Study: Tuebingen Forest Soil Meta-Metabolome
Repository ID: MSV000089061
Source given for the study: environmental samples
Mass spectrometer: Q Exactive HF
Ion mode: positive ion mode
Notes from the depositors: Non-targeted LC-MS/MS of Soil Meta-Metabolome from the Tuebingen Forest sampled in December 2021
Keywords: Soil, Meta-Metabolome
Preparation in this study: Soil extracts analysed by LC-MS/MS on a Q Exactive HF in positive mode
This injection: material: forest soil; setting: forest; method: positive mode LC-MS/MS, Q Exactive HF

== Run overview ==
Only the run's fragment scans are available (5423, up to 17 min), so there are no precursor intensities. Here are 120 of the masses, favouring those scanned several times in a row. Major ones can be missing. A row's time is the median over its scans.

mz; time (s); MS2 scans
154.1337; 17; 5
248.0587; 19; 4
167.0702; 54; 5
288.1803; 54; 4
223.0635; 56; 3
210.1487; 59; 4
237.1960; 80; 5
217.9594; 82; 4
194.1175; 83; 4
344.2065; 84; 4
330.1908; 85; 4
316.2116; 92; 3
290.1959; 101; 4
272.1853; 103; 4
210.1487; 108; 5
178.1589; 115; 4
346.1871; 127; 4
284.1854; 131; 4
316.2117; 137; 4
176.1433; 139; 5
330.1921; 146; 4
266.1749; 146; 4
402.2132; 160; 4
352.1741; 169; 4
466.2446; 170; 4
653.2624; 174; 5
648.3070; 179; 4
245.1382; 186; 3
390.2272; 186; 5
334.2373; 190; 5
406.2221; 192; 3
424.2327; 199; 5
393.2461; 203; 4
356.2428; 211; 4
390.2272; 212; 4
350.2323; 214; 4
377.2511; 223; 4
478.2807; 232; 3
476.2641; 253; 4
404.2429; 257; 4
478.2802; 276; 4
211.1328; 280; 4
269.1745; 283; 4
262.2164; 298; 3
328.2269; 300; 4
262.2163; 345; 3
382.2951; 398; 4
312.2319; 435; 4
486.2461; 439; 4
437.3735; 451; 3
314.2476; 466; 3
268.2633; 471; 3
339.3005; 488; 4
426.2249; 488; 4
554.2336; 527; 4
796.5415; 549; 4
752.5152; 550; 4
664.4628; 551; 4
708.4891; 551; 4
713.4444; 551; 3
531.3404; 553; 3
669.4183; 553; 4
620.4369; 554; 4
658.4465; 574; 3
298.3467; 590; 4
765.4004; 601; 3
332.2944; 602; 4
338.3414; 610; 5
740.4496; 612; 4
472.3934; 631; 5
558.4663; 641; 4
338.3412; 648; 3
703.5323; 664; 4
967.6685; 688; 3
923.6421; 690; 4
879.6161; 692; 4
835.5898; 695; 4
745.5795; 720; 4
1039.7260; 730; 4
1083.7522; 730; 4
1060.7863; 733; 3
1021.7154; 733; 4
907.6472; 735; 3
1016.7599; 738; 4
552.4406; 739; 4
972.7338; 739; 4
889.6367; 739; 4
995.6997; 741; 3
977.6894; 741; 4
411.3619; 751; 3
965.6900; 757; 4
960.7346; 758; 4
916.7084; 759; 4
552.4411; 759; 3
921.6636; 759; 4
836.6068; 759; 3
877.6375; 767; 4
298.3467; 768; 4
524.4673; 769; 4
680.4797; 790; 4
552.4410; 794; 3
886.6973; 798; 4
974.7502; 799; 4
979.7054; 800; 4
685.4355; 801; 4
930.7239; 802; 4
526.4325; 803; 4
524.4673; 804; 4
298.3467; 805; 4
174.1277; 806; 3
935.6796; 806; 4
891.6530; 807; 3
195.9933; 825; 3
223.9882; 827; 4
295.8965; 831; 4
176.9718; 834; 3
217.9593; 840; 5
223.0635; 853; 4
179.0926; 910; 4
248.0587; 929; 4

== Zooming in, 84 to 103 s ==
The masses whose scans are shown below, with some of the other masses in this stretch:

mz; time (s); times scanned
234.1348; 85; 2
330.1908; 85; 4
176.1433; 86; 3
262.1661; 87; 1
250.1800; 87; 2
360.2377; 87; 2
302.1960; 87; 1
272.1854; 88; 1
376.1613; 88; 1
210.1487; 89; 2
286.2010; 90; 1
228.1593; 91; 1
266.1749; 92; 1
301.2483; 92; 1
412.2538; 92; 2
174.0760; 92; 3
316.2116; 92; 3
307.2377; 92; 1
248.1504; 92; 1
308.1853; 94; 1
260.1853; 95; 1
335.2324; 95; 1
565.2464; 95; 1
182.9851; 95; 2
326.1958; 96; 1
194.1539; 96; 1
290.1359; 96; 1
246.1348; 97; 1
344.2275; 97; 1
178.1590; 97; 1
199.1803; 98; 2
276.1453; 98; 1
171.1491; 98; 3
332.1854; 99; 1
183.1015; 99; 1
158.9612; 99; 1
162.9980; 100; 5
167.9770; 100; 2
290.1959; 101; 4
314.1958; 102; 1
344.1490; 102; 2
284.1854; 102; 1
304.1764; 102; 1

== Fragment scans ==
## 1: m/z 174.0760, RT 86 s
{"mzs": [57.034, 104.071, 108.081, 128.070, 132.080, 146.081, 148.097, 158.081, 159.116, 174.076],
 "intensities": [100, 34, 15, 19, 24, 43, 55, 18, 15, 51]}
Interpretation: Ion formula C7H12NO4+; adduct and structure open. Confidence 0.98.
Peak formulas, by exact mass:
174.076 = precursor
146.081 = C6H12NO3+ (loss of CO)
128.070 = C6H10NO2+ (loss of CH2O2)
104.071 = C4H10NO2+ (loss of C3H2O2)
57.034 = C3H5O+

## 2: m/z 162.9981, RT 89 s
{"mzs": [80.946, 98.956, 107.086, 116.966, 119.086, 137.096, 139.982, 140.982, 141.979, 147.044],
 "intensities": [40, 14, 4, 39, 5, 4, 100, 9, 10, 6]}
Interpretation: Likely inorganic or metal-containing ion. Confidence 0.80.

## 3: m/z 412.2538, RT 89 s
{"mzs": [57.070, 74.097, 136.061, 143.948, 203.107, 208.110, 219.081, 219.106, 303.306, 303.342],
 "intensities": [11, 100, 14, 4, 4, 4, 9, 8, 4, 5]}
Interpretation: Low-mass fragments fit 57.070 C4H9+. No confident formula. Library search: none.

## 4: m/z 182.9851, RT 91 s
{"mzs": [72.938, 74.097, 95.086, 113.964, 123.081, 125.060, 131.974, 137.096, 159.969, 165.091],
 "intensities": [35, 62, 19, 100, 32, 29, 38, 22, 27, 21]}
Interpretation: Likely inorganic or metal-containing ion. A better scan would help confirm this. Confidence 0.78.

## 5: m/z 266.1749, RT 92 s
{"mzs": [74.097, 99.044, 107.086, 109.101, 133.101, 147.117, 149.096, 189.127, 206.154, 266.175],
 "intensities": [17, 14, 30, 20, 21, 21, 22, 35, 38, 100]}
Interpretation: Ion formula C15H24NO3+; adduct and structure open. Confidence 0.91.
Peak formulas, by exact mass:
266.175 = precursor
206.154 = C13H20NO+ (loss of C2H4O2)
189.127 = C13H17O+ (loss of C2H7NO2)
149.096 = C10H13O+
109.101 = C8H13+
107.086 = C8H11+
99.044 = C5H7O2+
74.097 = C4H12N+

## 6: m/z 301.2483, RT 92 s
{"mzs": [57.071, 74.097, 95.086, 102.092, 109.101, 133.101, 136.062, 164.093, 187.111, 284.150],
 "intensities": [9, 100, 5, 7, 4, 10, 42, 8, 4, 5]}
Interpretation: Low-mass fragments fit 74.097 C4H12N+. No confident formula. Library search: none.

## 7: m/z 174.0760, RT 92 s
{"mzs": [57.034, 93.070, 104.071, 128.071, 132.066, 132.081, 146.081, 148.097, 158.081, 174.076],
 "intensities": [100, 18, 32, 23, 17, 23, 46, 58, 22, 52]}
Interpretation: Ion formula C7H12NO4+; adduct and structure open. Confidence 0.98.
Peak formulas, by exact mass:
174.076 = precursor
146.081 = C6H12NO3+ (loss of CO)
132.066 = C5H10NO3+ (loss of C2H2O)
128.071 = C6H10NO2+ (loss of CH2O2)
104.071 = C4H10NO2+ (loss of C3H2O2)
57.034 = C3H5O+

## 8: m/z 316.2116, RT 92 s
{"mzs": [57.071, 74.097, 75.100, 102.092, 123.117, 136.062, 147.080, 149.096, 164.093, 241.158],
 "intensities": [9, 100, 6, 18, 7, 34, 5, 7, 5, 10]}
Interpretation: Best ion formula, uncertain: C16H30NO5+. Confidence 0.86.
Peak formulas, by exact mass:
164.093 = C6H14NO4+
149.096 = C10H13O+
147.080 = C10H11O+
57.071 = C4H9+

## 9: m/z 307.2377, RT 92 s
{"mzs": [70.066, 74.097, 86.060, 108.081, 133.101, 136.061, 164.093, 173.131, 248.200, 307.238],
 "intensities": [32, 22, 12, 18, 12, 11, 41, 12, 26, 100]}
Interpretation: Low-mass fragments fit 108.081 C7H10N+, 86.060 C4H8NO+, 74.097 C4H12N+. No confident formula. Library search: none.

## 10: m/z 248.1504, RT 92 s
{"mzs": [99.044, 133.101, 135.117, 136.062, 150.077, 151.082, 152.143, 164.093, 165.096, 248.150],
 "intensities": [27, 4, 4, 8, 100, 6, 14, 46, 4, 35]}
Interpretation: Candidate ion formulas, none certain: C12H18N5O+, score 0.53. Assuming C12H18N5O+: fragment formulas: 164.093 C7H10N5+, 152.143 C10H18N+, 150.077 C6H8N5+. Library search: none.

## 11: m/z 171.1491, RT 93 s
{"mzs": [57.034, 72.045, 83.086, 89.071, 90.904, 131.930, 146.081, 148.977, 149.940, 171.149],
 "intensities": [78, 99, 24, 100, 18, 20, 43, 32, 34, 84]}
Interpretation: Likely formula C9H18N2O ([M+H]+, ion C9H19N2O+). Confidence 0.81.
Peak formulas, by exact mass:
171.149 = precursor
89.071 = C3H9N2O+ (loss of C6H10)
83.086 = C6H11+ (loss of C3H8N2O)
72.045 = C3H6NO+ (loss of C6H13N)
57.034 = C3H5O+

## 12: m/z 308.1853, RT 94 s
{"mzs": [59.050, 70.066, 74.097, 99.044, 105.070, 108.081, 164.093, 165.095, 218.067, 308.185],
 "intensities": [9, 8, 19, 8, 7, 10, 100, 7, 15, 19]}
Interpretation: Best ion formula, uncertain: C17H26NO4+. Confidence 0.58.
Peak formulas, by exact mass:
308.185 = precursor
164.093 = C6H14NO4+
108.081 = C7H10N+
105.070 = C8H9+
99.044 = C5H7O2+
74.097 = C4H12N+
70.066 = C4H8N+
59.050 = C3H7O+

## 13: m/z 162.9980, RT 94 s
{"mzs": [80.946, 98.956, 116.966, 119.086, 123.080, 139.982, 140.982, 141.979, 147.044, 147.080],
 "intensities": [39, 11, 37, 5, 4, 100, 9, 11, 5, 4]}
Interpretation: Likely inorganic or metal-containing ion. Confidence 0.80.

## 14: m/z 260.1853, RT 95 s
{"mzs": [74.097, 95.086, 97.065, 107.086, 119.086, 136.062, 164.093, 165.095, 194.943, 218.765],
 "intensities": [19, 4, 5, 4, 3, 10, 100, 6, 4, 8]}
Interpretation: Ion formula C13H26NO4+; adduct and structure open. A better scan would help confirm this.

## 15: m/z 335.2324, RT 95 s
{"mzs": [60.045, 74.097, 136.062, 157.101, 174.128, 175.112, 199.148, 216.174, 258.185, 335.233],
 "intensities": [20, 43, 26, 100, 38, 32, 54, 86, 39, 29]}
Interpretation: Best ion formula, uncertain: C19H31N2O3+. Confidence 0.65.
Peak formulas, by exact mass:
335.233 = precursor
258.185 = C17H24NO+ (loss of C2H7NO2)
216.174 = C15H22N+
199.148 = C15H19+
175.112 = C12H15O+
174.128 = C12H16N+
74.097 = C4H12N+
60.045 = C2H6NO+

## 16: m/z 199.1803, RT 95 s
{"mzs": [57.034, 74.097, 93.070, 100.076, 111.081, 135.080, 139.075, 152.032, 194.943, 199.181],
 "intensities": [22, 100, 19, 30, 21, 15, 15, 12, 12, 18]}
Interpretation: Best ion formula, uncertain: C11H23N2O+. Confidence 0.60.
Peak formulas, by exact mass:
199.181 = precursor
111.081 = C7H11O+ (loss of C4H12N2)
100.076 = C5H10NO+ (loss of C6H13N)
93.070 = C7H9+
74.097 = C4H12N+
57.034 = C3H5O+
Structure candidates for C11H22N2O [M+H]+, most likely first:
10% 3-cyclohexyl-1,1-diethylurea, CCN(CC)C(=O)NC1CCCCC1
90% something else

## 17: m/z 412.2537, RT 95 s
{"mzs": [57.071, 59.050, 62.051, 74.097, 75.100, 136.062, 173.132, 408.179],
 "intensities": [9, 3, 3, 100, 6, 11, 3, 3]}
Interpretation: Low-mass fragments fit 74.097 C4H12N+. No confident formula. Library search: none.

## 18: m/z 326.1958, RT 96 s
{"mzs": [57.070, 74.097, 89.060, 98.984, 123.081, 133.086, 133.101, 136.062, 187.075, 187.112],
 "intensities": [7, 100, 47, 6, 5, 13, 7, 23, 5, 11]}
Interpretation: Ion formula C17H28NO5+; adduct and structure open. Another ion of the same compound would help confirm this. Confidence 0.92.
Peak formulas, by exact mass:
123.081 = C8H11O+
74.097 = C4H12N+
57.070 = C4H9+

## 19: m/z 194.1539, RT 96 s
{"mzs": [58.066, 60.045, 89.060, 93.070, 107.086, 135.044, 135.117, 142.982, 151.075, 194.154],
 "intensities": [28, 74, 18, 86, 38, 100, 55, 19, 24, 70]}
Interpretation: Likely formula C12H19NO ([M+H]+, ion C12H20NO+). Confidence 0.81.
Peak formulas, by exact mass:
194.154 = precursor
107.086 = C8H11+ (loss of C4H9NO)
93.070 = C7H9+
60.045 = C2H6NO+
58.066 = C3H8N+

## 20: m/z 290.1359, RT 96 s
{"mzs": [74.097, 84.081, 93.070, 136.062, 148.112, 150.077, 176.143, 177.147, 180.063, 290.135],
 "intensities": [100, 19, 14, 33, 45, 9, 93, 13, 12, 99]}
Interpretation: Low-mass fragments fit 150.077 C6H8N5+, 148.112 C10H14N+, 93.070 C7H9+, 84.081 C5H10N+, 74.097 C4H12N+. Often a marker: 84.081 (lysine or pipecolate immonium); isomers are possible. No confident formula. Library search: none.

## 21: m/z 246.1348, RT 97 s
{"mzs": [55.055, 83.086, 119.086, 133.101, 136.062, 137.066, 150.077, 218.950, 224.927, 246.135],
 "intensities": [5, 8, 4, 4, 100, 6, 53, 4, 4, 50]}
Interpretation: Candidate ion formulas, none certain: C12H16N5O+, score 0.89. Assuming C12H16N5O+: peaks explained: 150.077 C6H8N5+, 83.086 C6H11+, 55.055 C4H7+. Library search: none.

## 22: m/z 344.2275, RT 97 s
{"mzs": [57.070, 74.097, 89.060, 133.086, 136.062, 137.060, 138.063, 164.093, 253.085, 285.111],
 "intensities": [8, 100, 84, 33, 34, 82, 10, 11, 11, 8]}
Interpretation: Ion formula C14H34NO8+; adduct and structure open. Confidence 1.00. Class: Organooxygen compounds.
Peak formulas, by exact mass:
137.060 = C8H9O2+
89.060 = C4H9O2+
57.070 = C4H9+

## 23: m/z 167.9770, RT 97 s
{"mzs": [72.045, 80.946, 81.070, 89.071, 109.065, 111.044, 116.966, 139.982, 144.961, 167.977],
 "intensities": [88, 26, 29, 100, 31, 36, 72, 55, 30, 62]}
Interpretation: Precursor loses CO to 139.982. No confident formula. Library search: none.

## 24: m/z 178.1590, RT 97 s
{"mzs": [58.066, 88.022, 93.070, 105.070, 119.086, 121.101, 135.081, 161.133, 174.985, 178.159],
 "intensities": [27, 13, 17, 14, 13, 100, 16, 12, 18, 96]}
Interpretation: Likely formula C12H19N ([M+H]+, ion C12H20N+). Confidence 0.79.
Peak formulas, by exact mass:
178.159 = precursor
161.133 = C12H17+ (loss of NH3)
119.086 = C9H11+ (loss of C3H9N)
105.070 = C8H9+ (loss of C4H11N)
93.070 = C7H9+ (loss of C5H11N)
58.066 = C3H8N+

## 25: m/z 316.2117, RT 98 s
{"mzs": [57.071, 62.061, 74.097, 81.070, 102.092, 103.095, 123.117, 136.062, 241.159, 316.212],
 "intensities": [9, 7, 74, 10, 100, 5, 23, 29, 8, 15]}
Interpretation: Ion formula C16H30NO5+; adduct and structure open. A better scan would help confirm this. Confidence 0.98.
Peak formulas, by exact mass:
316.212 = precursor
102.092 = C5H12NO+
81.070 = C6H9+
74.097 = C4H12N+
62.061 = C2H8NO+
57.071 = C4H9+

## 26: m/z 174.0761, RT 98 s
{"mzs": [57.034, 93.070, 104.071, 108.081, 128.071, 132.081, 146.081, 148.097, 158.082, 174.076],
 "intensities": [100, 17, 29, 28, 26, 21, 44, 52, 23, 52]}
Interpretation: Ion formula C7H12NO4+; adduct and structure open. Confidence 0.98.
Peak formulas, by exact mass:
174.076 = precursor
146.081 = C6H12NO3+ (loss of CO)
128.071 = C6H10NO2+ (loss of CH2O2)
104.071 = C4H10NO2+ (loss of C3H2O2)
57.034 = C3H5O+

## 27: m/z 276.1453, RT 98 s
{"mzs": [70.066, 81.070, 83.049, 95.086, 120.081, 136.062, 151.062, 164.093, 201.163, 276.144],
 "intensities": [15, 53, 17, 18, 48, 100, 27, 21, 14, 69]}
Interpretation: Candidate ion formulas, none certain: C13H18N5O2+, score 0.76. If right, neutral C13H17N5O2, [M+H]+. Assuming C13H18N5O2+: peaks explained: 164.093 C7H10N5+, 151.062 C6H7N4O+, 120.081 C8H10N+, 95.086 C7H11+, 83.049 C5H7O+, 81.070 C6H9+, 70.066 C4H8N+. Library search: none.

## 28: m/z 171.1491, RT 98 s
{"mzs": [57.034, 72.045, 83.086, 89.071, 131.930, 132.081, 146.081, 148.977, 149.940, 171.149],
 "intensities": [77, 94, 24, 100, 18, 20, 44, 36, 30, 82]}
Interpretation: Likely formula C9H18N2O ([M+H]+, ion C9H19N2O+). Confidence 0.81.
Peak formulas, by exact mass:
171.149 = precursor
89.071 = C3H9N2O+ (loss of C6H10)
83.086 = C6H11+ (loss of C3H8N2O)
72.045 = C3H6NO+ (loss of C6H13N)
57.034 = C3H5O+

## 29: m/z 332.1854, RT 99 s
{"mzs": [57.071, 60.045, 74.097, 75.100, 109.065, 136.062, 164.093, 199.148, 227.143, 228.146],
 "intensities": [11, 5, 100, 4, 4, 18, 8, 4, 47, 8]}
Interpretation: Best ion formula, uncertain: C19H26NO4+. Confidence 0.82.
Peak formulas, by exact mass:
227.143 = C16H19O+
199.148 = C15H19+
164.093 = C6H14NO4+
57.071 = C4H9+

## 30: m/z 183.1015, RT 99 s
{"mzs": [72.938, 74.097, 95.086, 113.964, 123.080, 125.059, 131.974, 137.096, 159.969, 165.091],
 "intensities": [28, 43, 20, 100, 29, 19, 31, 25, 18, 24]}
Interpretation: Likely formula C10H14O3 ([M+H]+, ion C10H15O3+). Some main peaks are unassigned, so the spectrum may be mixed.

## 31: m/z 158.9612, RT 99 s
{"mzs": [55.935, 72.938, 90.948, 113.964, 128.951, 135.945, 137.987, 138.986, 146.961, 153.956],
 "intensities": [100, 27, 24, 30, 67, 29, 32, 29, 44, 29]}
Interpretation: Likely inorganic or metal-containing ion. Confidence 0.80.

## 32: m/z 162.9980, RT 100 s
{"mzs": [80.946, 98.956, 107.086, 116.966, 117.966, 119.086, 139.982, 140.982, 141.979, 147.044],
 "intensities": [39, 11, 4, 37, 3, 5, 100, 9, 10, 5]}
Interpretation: Likely inorganic or metal-containing ion. Confidence 0.80.

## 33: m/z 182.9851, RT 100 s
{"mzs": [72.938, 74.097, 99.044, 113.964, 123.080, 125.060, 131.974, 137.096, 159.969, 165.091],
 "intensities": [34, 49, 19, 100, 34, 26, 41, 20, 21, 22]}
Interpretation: Likely inorganic or metal-containing ion. A better scan would help confirm this. Confidence 0.78.

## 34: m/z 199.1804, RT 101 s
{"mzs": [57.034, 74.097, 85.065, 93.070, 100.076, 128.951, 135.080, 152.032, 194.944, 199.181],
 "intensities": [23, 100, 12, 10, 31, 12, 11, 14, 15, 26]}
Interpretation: Likely formula C11H22N2O ([M+H]+, ion C11H23N2O+). Confidence 0.89. Class: Organic carbonic acids and derivatives.
Peak formulas, by exact mass:
199.181 = precursor
100.076 = C5H10NO+ (loss of C6H13N)
93.070 = C7H9+
85.065 = C5H9O+
74.097 = C4H12N+
57.034 = C3H5O+
Structure candidates for C11H22N2O [M+H]+, most likely first:
45% 3-cyclohexyl-1,1-diethylurea, CCN(CC)C(=O)NC1CCCCC1
55% something else

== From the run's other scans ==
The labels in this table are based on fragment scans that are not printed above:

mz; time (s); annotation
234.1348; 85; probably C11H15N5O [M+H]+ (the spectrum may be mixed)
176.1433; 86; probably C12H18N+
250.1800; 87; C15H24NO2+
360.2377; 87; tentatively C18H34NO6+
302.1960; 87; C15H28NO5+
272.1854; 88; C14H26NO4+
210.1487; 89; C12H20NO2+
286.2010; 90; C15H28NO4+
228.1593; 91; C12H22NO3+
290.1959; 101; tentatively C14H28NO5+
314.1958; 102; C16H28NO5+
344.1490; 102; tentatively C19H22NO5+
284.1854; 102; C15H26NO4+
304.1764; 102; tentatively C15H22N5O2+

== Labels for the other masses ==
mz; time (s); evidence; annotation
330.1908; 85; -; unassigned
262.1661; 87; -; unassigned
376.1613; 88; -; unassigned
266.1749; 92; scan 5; C15H24NO3+
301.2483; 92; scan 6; unassigned
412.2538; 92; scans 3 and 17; unassigned
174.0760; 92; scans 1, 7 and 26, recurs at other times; C7H12NO4+ (perhaps background, or a peak's tail)
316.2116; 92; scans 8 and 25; tentatively C16H30NO5+
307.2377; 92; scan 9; unassigned
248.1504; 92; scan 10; unassigned
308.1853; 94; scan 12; tentatively C17H26NO4+
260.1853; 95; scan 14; probably C13H26NO4+
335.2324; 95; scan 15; tentatively C19H31N2O3+
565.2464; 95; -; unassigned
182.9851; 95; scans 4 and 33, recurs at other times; probably an inorganic or metal-containing ion (perhaps background, or a peak's tail)
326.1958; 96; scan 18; probably C17H28NO5+
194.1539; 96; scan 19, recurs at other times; probably C12H19NO [M+H]+ (perhaps background, or a peak's tail)
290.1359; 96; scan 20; unassigned
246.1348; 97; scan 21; unassigned
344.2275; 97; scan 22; C14H34NO8+
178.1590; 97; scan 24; probably C12H19N [M+H]+
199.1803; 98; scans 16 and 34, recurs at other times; probably C11H22N2O [M+H]+ (perhaps background, or a peak's tail)
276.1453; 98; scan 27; unassigned
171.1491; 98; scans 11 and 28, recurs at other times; probably C9H18N2O [M+H]+ (perhaps background, or a peak's tail)
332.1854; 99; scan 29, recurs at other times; tentatively C19H26NO4+ (perhaps background, or a peak's tail)
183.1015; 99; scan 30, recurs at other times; probably C10H14O3 [M+H]+ (the spectrum may be mixed) (perhaps background, or a peak's tail)
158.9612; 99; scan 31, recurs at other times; probably an inorganic or metal-containing ion (perhaps background, or a peak's tail)
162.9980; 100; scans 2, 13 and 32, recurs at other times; probably an inorganic or metal-containing ion (perhaps background, or a peak's tail)
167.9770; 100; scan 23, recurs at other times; unassigned (perhaps background, or a peak's tail)